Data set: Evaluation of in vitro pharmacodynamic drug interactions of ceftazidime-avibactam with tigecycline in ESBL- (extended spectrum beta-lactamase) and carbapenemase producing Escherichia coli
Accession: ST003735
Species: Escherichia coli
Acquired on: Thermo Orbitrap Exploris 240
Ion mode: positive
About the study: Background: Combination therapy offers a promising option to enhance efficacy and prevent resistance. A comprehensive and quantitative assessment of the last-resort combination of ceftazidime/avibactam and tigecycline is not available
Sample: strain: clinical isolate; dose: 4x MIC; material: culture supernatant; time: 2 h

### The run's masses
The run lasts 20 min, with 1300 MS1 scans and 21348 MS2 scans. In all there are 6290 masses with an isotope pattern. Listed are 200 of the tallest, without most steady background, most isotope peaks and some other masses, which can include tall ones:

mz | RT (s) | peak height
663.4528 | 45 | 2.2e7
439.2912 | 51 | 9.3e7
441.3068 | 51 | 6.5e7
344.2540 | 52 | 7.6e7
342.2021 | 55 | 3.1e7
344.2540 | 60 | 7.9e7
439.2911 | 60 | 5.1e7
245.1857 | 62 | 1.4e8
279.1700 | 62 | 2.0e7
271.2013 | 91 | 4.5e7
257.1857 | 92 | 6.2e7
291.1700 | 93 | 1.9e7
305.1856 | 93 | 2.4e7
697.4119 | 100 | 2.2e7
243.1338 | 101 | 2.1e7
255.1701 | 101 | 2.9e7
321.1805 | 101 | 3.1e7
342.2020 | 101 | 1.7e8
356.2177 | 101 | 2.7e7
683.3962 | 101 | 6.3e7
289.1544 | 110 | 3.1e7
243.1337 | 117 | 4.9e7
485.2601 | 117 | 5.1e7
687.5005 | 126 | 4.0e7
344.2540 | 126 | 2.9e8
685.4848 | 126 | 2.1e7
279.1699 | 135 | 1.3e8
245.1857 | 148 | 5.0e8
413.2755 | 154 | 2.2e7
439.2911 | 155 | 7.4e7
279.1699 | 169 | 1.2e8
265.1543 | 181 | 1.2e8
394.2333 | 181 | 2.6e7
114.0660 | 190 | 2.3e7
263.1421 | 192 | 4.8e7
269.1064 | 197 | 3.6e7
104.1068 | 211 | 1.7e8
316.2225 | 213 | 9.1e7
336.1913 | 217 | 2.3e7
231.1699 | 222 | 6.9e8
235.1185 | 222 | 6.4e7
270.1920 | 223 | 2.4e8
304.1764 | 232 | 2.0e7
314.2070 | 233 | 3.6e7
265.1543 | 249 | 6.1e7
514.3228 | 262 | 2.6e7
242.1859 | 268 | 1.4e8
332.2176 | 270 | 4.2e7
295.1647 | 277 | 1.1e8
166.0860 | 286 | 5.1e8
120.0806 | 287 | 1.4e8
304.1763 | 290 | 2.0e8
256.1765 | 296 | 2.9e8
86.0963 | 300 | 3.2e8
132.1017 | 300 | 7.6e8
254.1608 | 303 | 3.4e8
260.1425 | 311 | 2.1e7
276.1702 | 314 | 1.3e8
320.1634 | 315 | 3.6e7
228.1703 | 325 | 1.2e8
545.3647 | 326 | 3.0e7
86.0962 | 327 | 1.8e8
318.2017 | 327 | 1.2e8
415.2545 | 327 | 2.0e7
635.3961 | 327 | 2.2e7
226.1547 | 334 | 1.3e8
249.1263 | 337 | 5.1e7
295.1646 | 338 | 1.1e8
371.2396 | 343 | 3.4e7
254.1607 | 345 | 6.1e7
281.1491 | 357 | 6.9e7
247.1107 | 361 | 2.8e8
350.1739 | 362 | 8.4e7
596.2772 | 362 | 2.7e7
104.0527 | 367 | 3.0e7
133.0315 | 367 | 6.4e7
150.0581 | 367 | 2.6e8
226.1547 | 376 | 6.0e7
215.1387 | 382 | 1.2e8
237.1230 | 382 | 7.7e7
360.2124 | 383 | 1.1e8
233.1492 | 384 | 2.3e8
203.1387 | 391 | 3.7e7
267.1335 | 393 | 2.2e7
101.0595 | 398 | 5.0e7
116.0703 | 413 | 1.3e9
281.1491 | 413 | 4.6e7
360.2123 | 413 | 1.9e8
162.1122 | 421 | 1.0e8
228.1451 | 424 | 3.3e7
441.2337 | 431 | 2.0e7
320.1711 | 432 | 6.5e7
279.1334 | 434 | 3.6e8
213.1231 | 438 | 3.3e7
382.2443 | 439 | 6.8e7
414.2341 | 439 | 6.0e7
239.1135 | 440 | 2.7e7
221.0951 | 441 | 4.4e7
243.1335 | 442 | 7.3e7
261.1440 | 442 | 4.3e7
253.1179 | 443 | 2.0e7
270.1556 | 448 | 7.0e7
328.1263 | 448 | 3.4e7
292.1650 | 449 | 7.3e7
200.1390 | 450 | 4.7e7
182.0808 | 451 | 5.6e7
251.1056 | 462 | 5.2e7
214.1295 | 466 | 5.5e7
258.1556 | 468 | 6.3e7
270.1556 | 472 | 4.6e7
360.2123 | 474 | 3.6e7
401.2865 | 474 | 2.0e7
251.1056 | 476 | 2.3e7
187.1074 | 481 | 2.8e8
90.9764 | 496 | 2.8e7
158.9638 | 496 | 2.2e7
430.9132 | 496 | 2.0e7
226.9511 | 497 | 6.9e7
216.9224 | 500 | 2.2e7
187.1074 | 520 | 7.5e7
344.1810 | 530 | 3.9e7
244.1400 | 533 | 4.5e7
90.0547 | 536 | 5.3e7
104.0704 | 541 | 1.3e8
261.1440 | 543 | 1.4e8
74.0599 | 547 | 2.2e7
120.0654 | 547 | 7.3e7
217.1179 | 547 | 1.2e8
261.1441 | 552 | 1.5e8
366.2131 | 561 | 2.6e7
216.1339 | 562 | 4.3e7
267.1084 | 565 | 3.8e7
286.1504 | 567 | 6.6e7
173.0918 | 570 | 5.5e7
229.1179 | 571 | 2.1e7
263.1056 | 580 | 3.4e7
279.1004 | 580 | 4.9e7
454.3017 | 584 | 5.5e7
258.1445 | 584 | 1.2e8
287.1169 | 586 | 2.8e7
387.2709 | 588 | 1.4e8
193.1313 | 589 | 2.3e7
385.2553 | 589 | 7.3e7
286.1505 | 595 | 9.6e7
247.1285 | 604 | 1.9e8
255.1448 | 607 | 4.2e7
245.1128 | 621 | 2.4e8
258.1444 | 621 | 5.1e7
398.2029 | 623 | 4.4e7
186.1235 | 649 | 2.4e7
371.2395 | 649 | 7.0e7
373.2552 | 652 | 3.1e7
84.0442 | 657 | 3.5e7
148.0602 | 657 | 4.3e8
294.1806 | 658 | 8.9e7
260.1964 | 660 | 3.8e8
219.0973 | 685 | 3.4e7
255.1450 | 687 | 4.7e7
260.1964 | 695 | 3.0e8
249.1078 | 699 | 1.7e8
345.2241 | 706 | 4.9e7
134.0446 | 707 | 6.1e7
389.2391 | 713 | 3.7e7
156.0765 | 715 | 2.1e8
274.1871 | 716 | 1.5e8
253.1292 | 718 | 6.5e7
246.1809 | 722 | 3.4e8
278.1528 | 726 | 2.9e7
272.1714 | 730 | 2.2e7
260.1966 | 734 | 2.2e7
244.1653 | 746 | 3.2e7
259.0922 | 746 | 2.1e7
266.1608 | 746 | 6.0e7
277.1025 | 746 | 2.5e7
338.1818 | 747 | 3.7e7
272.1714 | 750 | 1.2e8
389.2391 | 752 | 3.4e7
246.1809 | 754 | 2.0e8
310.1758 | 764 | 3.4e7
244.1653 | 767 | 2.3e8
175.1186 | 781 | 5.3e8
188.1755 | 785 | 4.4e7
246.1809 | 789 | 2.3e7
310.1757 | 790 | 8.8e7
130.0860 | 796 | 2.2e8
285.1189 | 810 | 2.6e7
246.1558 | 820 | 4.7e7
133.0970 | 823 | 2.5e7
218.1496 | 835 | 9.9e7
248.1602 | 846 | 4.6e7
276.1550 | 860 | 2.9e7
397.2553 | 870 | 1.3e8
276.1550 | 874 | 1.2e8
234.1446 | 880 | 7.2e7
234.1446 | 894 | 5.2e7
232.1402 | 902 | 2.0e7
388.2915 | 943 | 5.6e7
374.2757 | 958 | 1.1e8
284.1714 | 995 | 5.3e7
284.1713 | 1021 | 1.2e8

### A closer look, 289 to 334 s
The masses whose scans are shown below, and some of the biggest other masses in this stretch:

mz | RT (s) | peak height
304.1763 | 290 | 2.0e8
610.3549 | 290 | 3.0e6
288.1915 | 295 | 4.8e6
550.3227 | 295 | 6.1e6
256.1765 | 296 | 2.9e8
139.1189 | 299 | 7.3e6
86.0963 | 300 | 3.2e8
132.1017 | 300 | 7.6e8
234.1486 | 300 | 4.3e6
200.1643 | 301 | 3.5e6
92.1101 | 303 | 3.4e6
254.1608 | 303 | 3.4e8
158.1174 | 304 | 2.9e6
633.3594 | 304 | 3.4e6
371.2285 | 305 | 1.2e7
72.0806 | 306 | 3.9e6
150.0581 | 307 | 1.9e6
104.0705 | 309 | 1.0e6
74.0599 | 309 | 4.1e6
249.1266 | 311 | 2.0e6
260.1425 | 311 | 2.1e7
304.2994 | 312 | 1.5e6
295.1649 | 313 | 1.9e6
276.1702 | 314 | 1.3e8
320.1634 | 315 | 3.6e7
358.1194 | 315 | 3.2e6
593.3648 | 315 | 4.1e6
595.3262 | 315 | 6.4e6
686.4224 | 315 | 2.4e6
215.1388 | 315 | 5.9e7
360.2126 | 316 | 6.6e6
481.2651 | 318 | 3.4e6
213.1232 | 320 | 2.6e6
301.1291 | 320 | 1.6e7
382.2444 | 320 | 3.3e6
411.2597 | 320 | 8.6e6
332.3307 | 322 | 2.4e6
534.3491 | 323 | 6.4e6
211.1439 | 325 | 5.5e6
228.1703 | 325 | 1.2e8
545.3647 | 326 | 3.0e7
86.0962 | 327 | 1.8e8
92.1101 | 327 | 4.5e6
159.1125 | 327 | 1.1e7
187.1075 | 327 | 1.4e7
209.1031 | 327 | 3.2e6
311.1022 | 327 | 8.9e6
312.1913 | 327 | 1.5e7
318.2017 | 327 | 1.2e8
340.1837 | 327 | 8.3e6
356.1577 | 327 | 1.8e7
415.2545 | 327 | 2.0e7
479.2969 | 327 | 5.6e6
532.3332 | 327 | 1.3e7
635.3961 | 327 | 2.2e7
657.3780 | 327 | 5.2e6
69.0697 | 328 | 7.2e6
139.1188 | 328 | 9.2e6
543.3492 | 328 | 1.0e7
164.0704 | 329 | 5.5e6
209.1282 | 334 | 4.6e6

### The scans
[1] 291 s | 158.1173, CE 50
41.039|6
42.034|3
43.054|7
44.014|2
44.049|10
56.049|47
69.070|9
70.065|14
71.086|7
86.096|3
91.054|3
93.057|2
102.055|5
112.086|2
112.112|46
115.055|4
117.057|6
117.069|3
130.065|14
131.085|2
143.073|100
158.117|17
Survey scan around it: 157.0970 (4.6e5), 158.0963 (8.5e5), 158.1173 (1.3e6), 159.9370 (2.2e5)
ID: Ion C8H16NO2+, likely [M+H]+ of C8H15NO2; structure open. Estimated probability 0.72.
Annotated peaks:
- 158.117 precursor
- 112.112 C7H14N+
- 102.055 C4H8NO2+
- 71.086 C5H11+
- 70.065 C4H8N+
- 69.070 C5H9+
- 56.049 C3H6N+
- 44.049 C2H6N+
- 43.054 C3H7+
- 41.039 C3H5+

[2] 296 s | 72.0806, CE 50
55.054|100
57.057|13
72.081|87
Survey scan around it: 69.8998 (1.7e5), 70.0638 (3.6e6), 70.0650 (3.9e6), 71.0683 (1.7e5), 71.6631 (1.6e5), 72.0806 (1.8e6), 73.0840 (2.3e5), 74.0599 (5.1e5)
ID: Ion formula C4H10N+; adduct and structure open. Possibly formed in the source. Estimated probability 1.00.
Annotated peaks:
- 72.081 precursor
- 55.054 C4H7+

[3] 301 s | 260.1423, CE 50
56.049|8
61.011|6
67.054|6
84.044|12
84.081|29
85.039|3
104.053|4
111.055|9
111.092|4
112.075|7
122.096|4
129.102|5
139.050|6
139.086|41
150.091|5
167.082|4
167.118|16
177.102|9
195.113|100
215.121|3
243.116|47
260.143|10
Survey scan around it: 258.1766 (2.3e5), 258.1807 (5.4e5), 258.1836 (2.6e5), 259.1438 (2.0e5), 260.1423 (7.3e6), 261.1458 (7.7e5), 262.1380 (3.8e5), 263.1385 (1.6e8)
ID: Ion C11H22N3O2S+, likely [M+H]+ of C11H21N3O2S; structure open. Estimated probability 0.87.
Annotated peaks:
- 260.143 precursor
- 243.116 C11H19N2O2S+
- 195.113 C10H15N2O2+
- 177.102 C10H13N2O+
- 167.118 C9H15N2O+
- 167.082 C8H11N2O2+
- 150.091 C9H12NO+
- 139.086 C7H11N2O+
- 139.050 C6H7N2O2+
- 129.102 C6H13N2O+
- 112.075 C6H10NO+
- 111.055 C5H7N2O+
- 104.053 C4H10NS+
- 84.081 C5H10N+
- 84.044 C4H6NO+
- 67.054 C5H7+
- 61.011 C2H5S+
- 56.049 C3H6N+

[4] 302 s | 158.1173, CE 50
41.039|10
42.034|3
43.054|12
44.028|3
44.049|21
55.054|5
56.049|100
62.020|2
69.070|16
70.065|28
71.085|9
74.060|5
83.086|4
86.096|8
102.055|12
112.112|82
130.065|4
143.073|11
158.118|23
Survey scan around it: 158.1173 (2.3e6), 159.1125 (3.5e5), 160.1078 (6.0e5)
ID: Ion C8H16NO2+, likely [M+H]+ of C8H15NO2; structure open. Estimated probability 0.73.
Annotated peaks:
- 158.118 precursor
- 112.112 C7H14N+
- 102.055 C4H8NO2+
- 86.096 C5H12N+
- 74.060 C3H8NO+
- 71.085 C5H11+
- 70.065 C4H8N+
- 69.070 C5H9+
- 56.049 C3H6N+
- 55.054 C4H7+
- 44.049 C2H6N+
- 43.054 C3H7+
- 41.039 C3H5+

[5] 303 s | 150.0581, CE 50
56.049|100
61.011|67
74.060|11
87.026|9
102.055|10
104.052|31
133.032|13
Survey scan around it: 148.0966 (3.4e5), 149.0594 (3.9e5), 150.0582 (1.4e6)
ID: [M+H]+ of Methionine (C5H11NO2S); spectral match. O=C(O)C(N)CCSC.
Annotated peaks:
- 133.032 C5H9O2S+
- 104.052 C4H10NS+
- 102.055 C4H8NO2+
- 87.026 C4H7S+
- 74.060 C3H8NO+
- 61.011 C2H5S+
- 56.049 C3H6N+

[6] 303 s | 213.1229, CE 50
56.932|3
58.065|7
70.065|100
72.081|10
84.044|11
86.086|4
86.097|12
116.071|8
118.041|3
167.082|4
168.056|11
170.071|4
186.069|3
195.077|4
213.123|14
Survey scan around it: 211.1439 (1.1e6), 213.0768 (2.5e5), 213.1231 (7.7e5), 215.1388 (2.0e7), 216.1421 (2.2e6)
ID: Ion C10H17N2O3+, likely [M+H]+ of C10H16N2O3; structure open. Estimated probability 0.97. Likely class: Carboxylic acids and derivatives.
Candidates for C10H16N2O3 [M+H]+, with the chance of each:
- Pro-Pro, O=C(O)C1CCCN1C(=O)C1CCCN1: 0.54
- none of these: 0.46
Annotated peaks:
- 213.123 precursor
- 167.082 C8H11N2O2+
- 116.071 C5H10NO2+
- 86.097 C5H12N+
- 84.044 C4H6NO+
- 72.081 C4H10N+
- 70.065 C4H8N+
- 58.065 C3H8N+

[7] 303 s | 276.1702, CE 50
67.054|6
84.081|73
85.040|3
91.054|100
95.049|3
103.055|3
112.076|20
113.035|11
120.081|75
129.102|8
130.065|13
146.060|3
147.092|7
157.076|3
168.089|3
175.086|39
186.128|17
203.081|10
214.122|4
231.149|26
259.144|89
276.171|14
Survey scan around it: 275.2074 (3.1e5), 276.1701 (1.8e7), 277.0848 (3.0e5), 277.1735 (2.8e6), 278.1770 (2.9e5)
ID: Ion C15H22N3O2+, likely [M+H]+ of C15H21N3O2; structure open. Estimated probability 0.97.
Candidates for C15H21N3O2 [M+H]+, with the chance of each:
- 3-(4-aminobutyl)-6-benzylpiperazine-2,5-dione, NCCCCC1NC(=O)C(Cc2ccccc2)NC1=O: 0.17
- CC(C)(N)CC1NC(=O)C(Cc2ccccc2)NC1=O (in silico): 0.05
- none of these: 0.78
Annotated peaks:
- 276.171 precursor
- 259.144 C15H19N2O2+
- 231.149 C14H19N2O+
- 203.081 C11H11N2O2+
- 186.128 C13H16N+
- 175.086 C10H11N2O+
- 147.092 C9H11N2+
- 130.065 C9H8N+
- 129.102 C6H13N2O+
- 120.081 C8H10N+
- 113.035 C4H5N2O2+
- 112.076 C6H10NO+
- 91.054 C7H7+
- 84.081 C5H10N+
- 67.054 C5H7+

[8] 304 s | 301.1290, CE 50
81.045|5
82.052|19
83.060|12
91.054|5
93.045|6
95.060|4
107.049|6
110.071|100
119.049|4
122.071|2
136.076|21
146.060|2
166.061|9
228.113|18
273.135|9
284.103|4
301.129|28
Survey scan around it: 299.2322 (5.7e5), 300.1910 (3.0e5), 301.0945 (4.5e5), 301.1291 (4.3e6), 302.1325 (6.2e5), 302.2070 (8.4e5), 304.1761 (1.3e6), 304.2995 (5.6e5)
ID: Ion C15H17N4O3+, likely [M+H]+ of C15H16N4O3; structure open. Estimated probability 0.93. Likely class: Carboxylic acids and derivatives.
Candidates, with the chance of each:
- O=C1NC(Cc2cnc[nH]2)C(=O)NC1Cc1ccc(O)cc1 as [M+H]+ (in silico): 0.19
- YH dipeptide, NC(Cc1ccc(O)cc1)C(=O)NC(Cc1cnc[nH]1)C(=O)O as [M+H-H2O]+: 0.05
- none of these: 0.76
Annotated peaks:
- 301.129 precursor
- 273.135 C14H17N4O2+
- 228.113 C13H14N3O+
- 166.061 C7H8N3O2+
- 136.076 C8H10NO+
- 110.071 C5H8N3+
- 107.049 C7H7O+
- 95.060 C5H7N2+
- 93.045 C5H5N2+
- 91.054 C7H7+
- 83.060 C4H7N2+
- 81.045 C4H5N2+

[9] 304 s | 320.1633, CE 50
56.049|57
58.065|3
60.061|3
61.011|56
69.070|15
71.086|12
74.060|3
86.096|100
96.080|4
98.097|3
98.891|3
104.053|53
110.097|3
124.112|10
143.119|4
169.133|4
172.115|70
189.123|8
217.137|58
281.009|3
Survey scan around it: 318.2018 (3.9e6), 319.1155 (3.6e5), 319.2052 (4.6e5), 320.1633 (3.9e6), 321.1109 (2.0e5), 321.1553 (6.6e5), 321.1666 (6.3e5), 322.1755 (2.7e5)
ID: Ion C13H26N3O4S+, likely [M+H]+ of C13H25N3O4S; structure open. Estimated probability 1.00.
Candidates for C13H25N3O4S [M+H]+, with the chance of each:
- Met-Ile-Gly, CCC(C)C(NC(=O)C(N)CCSC)C(=O)NCC(=O)O: 0.35
- Met-Leu-Gly, CSCCC(N)C(=O)NC(CC(C)C)C(=O)NCC(=O)O: 0.08
- none of these: 0.57
Annotated peaks:
- 217.137 C10H21N2OS+
- 189.123 C8H17N2O3+
- 172.115 C9H18NS+
- 169.133 C9H17N2O+
- 124.112 C8H14N+
- 104.053 C4H10NS+
- 86.096 C5H12N+
- 71.086 C5H11+
- 69.070 C5H9+
- 61.011 C2H5S+
- 56.049 C3H6N+

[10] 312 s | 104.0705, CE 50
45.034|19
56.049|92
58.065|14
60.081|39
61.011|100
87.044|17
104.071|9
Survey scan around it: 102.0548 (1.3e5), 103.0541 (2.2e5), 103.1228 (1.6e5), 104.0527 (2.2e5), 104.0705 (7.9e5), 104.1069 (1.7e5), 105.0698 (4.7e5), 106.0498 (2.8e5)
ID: Ion C4H10NO2+, likely [M+H]+ of C4H9NO2; structure open. Estimated probability 0.99.
Annotated peaks:
- 104.071 precursor
- 87.044 C4H7O2+
- 60.081 C3H10N+
- 58.065 C3H8N+
- 56.049 C3H6N+
- 45.034 C2H5O+

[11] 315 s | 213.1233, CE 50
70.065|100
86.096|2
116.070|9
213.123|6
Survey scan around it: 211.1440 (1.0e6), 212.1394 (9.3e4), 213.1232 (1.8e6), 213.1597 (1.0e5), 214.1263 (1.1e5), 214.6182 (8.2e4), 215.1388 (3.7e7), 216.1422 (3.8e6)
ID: Ion formula C10H17N2O3+; adduct and structure open. Possibly formed in the source. Estimated probability 1.00.
Annotated peaks:
- 213.123 precursor
- 116.070 C5H10NO2+
- 70.065 C4H8N+

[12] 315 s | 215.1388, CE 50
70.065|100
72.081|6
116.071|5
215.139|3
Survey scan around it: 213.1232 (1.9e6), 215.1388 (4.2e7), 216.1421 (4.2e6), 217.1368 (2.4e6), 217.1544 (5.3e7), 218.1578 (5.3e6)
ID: Ion formula C10H19N2O3+; adduct and structure open. Possibly formed in the source. Estimated probability 1.00.
Annotated peaks:
- 215.139 precursor
- 116.071 C5H10NO2+
- 72.081 C4H10N+
- 70.065 C4H8N+

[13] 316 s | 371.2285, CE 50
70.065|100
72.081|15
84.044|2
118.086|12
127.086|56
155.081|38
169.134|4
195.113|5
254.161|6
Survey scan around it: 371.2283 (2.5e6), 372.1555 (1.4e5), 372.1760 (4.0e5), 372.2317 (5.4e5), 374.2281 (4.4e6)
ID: Ion C17H31N4O5+, likely [M+H]+ of C17H30N4O5; structure open. Estimated probability 0.99.
Candidates for C17H30N4O5 [M+H]+, with the chance of each:
- CC(C)C(NC(=O)C(NC(=O)C1CCCN1C(=O)CN)C(C)C)C(=O)O (in silico): 0.22
- none of these: 0.78
Annotated peaks:
- 195.113 C10H15N2O2+
- 169.134 C9H17N2O+
- 155.081 C7H11N2O2+
- 127.086 C6H11N2O+
- 118.086 C5H12NO2+
- 72.081 C4H10N+
- 70.065 C4H8N+

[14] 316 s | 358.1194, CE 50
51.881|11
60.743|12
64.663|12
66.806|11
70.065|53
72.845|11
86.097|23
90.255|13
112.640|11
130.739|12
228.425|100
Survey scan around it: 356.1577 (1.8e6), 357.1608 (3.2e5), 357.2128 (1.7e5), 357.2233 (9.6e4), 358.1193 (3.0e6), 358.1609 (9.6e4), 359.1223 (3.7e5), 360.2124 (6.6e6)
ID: This mass peaks at the same time as that of scan 9, and together they fit one molecule, C13H25N3O4S, as [M+H]+ there and [M+K]+ here. So this ion is probably C13H25KN3O4S+.

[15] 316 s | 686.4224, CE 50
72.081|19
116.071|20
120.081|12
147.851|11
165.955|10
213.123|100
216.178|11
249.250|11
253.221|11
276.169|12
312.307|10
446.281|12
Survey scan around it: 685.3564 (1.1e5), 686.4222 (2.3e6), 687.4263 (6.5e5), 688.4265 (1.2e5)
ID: Tentative composition C35H56N7O7+. Estimated probability 0.67.
Annotated peaks:
- 446.281 C28H36N3O2+
- 213.123 C10H17N2O3+
- 120.081 C8H10N+
- 116.071 C5H10NO2+
- 72.081 C4H10N+

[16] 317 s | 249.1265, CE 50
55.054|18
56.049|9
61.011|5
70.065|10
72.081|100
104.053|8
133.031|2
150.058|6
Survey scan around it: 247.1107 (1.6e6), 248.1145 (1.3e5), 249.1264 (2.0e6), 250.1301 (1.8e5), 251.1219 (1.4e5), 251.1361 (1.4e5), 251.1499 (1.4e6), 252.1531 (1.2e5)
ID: [M+H]+ of C10H20N2O3S; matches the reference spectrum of CSCCC(NC(=O)C(N)C(C)C)C(=O)O.
Annotated peaks:
- 150.058 C5H12NO2S+ (piece *NC(CCSC)C(=O)O)
- 133.031 C5H9O2S+ (piece *C(CCSC)C(=O)O)
- 104.053 C4H10NS+
- 72.081 C4H10N+ valine immonium
- 70.065 C4H8N+
- 56.049 C3H6N+
- 55.054 C4H7+

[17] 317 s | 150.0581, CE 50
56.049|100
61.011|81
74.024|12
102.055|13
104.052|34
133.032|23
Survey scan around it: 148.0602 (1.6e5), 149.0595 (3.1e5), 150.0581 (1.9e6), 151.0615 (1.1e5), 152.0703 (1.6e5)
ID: C5H11NO2S, seen as [M+H]+. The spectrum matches Methionine, CSCCC(N)C(=O)O (MSI level 2).
Annotated peaks:
- 133.032 C5H9O2S+
- 104.052 C4H10NS+
- 102.055 C4H8NO2+
- 61.011 C2H5S+
- 56.049 C3H6N+

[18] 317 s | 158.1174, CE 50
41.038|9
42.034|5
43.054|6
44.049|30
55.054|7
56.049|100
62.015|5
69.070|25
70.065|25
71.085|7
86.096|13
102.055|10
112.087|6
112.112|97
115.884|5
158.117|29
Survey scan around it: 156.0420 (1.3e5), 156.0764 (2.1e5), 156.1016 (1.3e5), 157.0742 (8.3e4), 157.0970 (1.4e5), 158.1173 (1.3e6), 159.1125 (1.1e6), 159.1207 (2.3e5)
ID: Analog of Azepane-2-carboxylic acid (O=C(O)C1CCCCCN1); mass difference +14.0157, +CH2. (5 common, 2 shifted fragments) So [M+H]+ of C8H15NO2. Reads as one more CH2 (methylated form or homolog). Treat the relationship as a lead only.
Annotated peaks:
- 158.117 precursor
- 112.112 C7H14N+
- 70.065 C4H8N+
- 69.070 C5H9+
- 56.049 C3H6N+
- 55.054 C4H7+
- 44.049 C2H6N+
- 42.034 C2H4N+
- 41.038 C3H5+

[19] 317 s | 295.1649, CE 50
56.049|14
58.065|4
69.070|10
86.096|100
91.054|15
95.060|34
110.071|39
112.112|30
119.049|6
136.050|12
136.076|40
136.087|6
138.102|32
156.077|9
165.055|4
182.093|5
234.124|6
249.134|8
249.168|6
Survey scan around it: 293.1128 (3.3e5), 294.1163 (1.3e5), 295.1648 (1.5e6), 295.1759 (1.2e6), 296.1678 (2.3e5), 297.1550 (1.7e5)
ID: H-Leu-Tyr-OH, CC(C)CC(N)C(=O)NC(Cc1ccc(O)cc1)C(=O)O or a close isomer (C15H22N2O4, [M+H]+). Estimated probability 0.90.
Candidates for C15H22N2O4 [M+H]+, with the chance of each:
- H-Leu-Tyr-OH, CC(C)CC(N)C(=O)NC(Cc1ccc(O)cc1)C(=O)O: 0.29
- Ile-Tyr, CCC(C)C(N)C(=O)NC(Cc1ccc(O)cc1)C(=O)O: 0.14
- none of these: 0.57
Annotated peaks:
- 165.055 C9H9O3+
- 136.076 C8H10NO+
- 119.049 C8H7O+
- 112.112 C7H14N+
- 95.060 C5H7N2+
- 91.054 C7H7+
- 86.096 C5H12N+
- 69.070 C5H9+
- 56.049 C3H6N+

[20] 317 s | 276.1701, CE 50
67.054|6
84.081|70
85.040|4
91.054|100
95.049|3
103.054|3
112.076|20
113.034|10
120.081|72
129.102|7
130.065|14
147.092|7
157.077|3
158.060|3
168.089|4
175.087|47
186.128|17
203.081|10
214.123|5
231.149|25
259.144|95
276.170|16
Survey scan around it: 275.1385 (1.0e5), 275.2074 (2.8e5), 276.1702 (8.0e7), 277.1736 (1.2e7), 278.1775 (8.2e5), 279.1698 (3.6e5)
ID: Ion formula C15H22N3O2+; adduct and structure open. Estimated probability 1.00. Likely class: Carboxylic acids and derivatives.
Annotated peaks:
- 276.170 precursor
- 259.144 C15H19N2O2+
- 231.149 C14H19N2O+
- 214.123 C14H16NO+
- 203.081 C11H11N2O2+
- 186.128 C13H16N+
- 175.087 C10H11N2O+
- 147.092 C9H11N2+
- 130.065 C9H8N+
- 129.102 C6H13N2O+
- 120.081 C8H10N+
- 113.034 C4H5N2O2+
- 112.076 C6H10NO+
- 91.054 C7H7+
- 84.081 C5H10N+
- 67.054 C5H7+

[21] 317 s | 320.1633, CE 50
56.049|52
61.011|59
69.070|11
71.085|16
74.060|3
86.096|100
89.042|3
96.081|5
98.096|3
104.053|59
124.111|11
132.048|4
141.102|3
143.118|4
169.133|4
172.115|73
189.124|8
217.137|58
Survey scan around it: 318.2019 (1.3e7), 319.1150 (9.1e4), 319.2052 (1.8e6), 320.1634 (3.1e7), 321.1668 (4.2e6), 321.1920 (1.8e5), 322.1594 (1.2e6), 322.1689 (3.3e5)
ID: Ion C13H26N3O4S+, likely [M+H]+ of C13H25N3O4S; structure open. Estimated probability 1.00.
Candidates for C13H25N3O4S [M+H]+, with the chance of each:
- Met-Ile-Gly, CCC(C)C(NC(=O)C(N)CCSC)C(=O)NCC(=O)O: 0.35
- Met-Leu-Gly, CSCCC(N)C(=O)NC(CC(C)C)C(=O)NCC(=O)O: 0.08
- none of these: 0.57
Annotated peaks:
- 217.137 C10H21N2OS+
- 189.124 C8H17N2O3+
- 172.115 C9H18NS+
- 124.111 C8H14N+
- 104.053 C4H10NS+
- 96.081 C6H10N+
- 86.096 C5H12N+
- 71.085 C5H11+
- 69.070 C5H9+
- 61.011 C2H5S+
- 56.049 C3H6N+

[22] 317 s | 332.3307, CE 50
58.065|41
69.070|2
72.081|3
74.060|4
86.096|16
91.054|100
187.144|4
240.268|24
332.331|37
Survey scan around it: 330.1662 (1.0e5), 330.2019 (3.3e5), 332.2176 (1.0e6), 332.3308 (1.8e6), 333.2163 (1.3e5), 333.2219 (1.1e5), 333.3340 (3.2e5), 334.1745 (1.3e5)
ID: Ion formula C23H42N+; adduct and structure open. Estimated probability 1.00.
Annotated peaks:
- 332.331 precursor
- 240.268 C16H34N+
- 91.054 C7H7+
- 86.096 C5H12N+
- 58.065 C3H8N+

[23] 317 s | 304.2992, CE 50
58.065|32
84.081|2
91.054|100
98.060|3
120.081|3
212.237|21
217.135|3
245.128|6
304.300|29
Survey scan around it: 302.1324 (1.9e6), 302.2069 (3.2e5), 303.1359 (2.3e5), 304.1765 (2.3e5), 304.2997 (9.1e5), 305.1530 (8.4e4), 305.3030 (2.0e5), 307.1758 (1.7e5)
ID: Ion formula C21H38N+; adduct and structure open. Estimated probability 1.00.
Annotated peaks:
- 304.300 precursor
- 212.237 C14H30N+
- 91.054 C7H7+
- 58.065 C3H8N+

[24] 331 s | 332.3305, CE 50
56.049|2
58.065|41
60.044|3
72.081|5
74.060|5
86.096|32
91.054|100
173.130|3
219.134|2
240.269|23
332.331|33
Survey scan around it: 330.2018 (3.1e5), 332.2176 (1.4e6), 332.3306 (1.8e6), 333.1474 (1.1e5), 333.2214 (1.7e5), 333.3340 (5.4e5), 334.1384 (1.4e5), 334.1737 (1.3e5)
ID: Ion formula C23H42N+; adduct and structure open. Estimated probability 1.00. Likely class: Benzene and substituted derivatives.
Annotated peaks:
- 332.331 precursor
- 240.269 C16H34N+
- 91.054 C7H7+
- 86.096 C5H12N+
- 72.081 C4H10N+
- 58.065 C3H8N+

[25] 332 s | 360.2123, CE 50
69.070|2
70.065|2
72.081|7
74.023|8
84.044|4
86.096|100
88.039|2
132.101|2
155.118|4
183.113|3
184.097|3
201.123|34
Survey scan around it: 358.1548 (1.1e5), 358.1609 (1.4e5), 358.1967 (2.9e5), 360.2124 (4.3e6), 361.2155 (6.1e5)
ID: Ion C16H30N3O6+, likely [M+H]+ of C16H29N3O6; structure open. Estimated probability 1.00.
Annotated peaks:
- 201.123 C9H17N2O3+
- 86.096 C5H12N+
- 74.023 C2H4NO2+
- 72.081 C4H10N+

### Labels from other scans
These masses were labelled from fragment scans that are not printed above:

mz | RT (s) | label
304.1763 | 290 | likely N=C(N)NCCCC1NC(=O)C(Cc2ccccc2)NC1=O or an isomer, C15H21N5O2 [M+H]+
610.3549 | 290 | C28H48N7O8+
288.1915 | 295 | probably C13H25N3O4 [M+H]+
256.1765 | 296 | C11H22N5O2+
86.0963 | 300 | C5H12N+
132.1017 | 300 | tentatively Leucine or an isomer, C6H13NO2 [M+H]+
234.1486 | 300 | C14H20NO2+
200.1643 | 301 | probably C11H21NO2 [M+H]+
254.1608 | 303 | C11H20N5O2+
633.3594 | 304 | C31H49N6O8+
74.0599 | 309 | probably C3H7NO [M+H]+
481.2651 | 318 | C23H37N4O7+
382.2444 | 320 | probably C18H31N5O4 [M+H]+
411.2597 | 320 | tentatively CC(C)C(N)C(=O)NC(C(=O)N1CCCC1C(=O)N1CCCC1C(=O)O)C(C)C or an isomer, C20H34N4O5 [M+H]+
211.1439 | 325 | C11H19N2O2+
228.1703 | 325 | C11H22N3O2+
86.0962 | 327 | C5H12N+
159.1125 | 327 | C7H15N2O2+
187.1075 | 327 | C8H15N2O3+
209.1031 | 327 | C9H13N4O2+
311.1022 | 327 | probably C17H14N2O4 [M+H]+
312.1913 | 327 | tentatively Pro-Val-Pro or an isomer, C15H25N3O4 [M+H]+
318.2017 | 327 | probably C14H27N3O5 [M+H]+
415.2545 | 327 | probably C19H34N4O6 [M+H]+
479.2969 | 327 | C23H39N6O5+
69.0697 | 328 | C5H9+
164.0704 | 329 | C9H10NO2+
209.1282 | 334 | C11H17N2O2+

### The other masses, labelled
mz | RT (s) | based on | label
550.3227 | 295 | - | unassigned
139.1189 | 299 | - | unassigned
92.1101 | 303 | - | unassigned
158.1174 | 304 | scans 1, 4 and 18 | probably C8H15NO2 [M+H]+
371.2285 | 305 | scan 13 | probably C17H30N4O5 [M+H]+
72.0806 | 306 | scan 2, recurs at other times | C4H10N+ (perhaps background, or a peak's tail)
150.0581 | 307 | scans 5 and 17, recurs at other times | putatively Methionine, C5H11NO2S [M+H]+ (perhaps background, or a peak's tail)
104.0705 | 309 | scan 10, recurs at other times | probably C4H9NO2 [M+H]+ (perhaps background, or a peak's tail)
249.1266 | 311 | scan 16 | putatively CSCCC(NC(=O)C(N)C(C)C)C(=O)O, C10H20N2O3S [M+H]+
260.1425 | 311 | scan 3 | probably C11H21N3O2S [M+H]+
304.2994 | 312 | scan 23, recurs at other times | C21H38N+ (perhaps background, or a peak's tail)
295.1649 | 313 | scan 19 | H-Leu-Tyr-OH or an isomer, C15H22N2O4 [M+H]+
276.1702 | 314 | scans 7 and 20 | probably C15H21N3O2 [M+H]+
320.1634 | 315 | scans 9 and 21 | probably C13H25N3O4S [M+H]+
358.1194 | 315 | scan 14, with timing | probably [M+K]+ of the molecule that gives 320.1634 (C13H25N3O4S)
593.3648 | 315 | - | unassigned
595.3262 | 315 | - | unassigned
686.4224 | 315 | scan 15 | tentatively C35H56N7O7+
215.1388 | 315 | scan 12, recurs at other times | C10H19N2O3+ (perhaps background, or a peak's tail)
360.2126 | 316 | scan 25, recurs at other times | probably C16H29N3O6 [M+H]+ (perhaps background, or a peak's tail)
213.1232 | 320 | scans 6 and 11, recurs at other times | probably C10H16N2O3 [M+H]+ (perhaps background, or a peak's tail)
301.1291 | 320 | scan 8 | probably C15H16N4O3 [M+H]+
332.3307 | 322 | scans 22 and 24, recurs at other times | C23H42N+ (perhaps background, or a peak's tail)
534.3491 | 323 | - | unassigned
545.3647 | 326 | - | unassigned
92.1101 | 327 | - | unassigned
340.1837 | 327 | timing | probably [M+Na]+ of the molecule that gives 318.2017 (C14H27N3O5)
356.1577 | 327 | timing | probably [M+K]+ of the molecule that gives 318.2017 (C14H27N3O5)
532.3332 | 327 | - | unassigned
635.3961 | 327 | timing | probably [2M+H]+ of the molecule that gives 318.2017 (C14H27N3O5)
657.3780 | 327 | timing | probably [2M+Na]+ of the molecule that gives 318.2017 (C14H27N3O5)
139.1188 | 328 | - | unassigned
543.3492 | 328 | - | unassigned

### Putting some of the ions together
- At 315 s, 2 masses probably come from one molecule, C13H25N3O4S: 320.1634 [M+H]+ and 358.1194 [M+K]+.
- At 327 s, 5 masses probably come from one molecule, C14H27N3O5: 318.2017 [M+H]+, 340.1837 [M+Na]+, 356.1577 [M+K]+, 635.3961 [2M+H]+ and 657.3780 [2M+Na]+.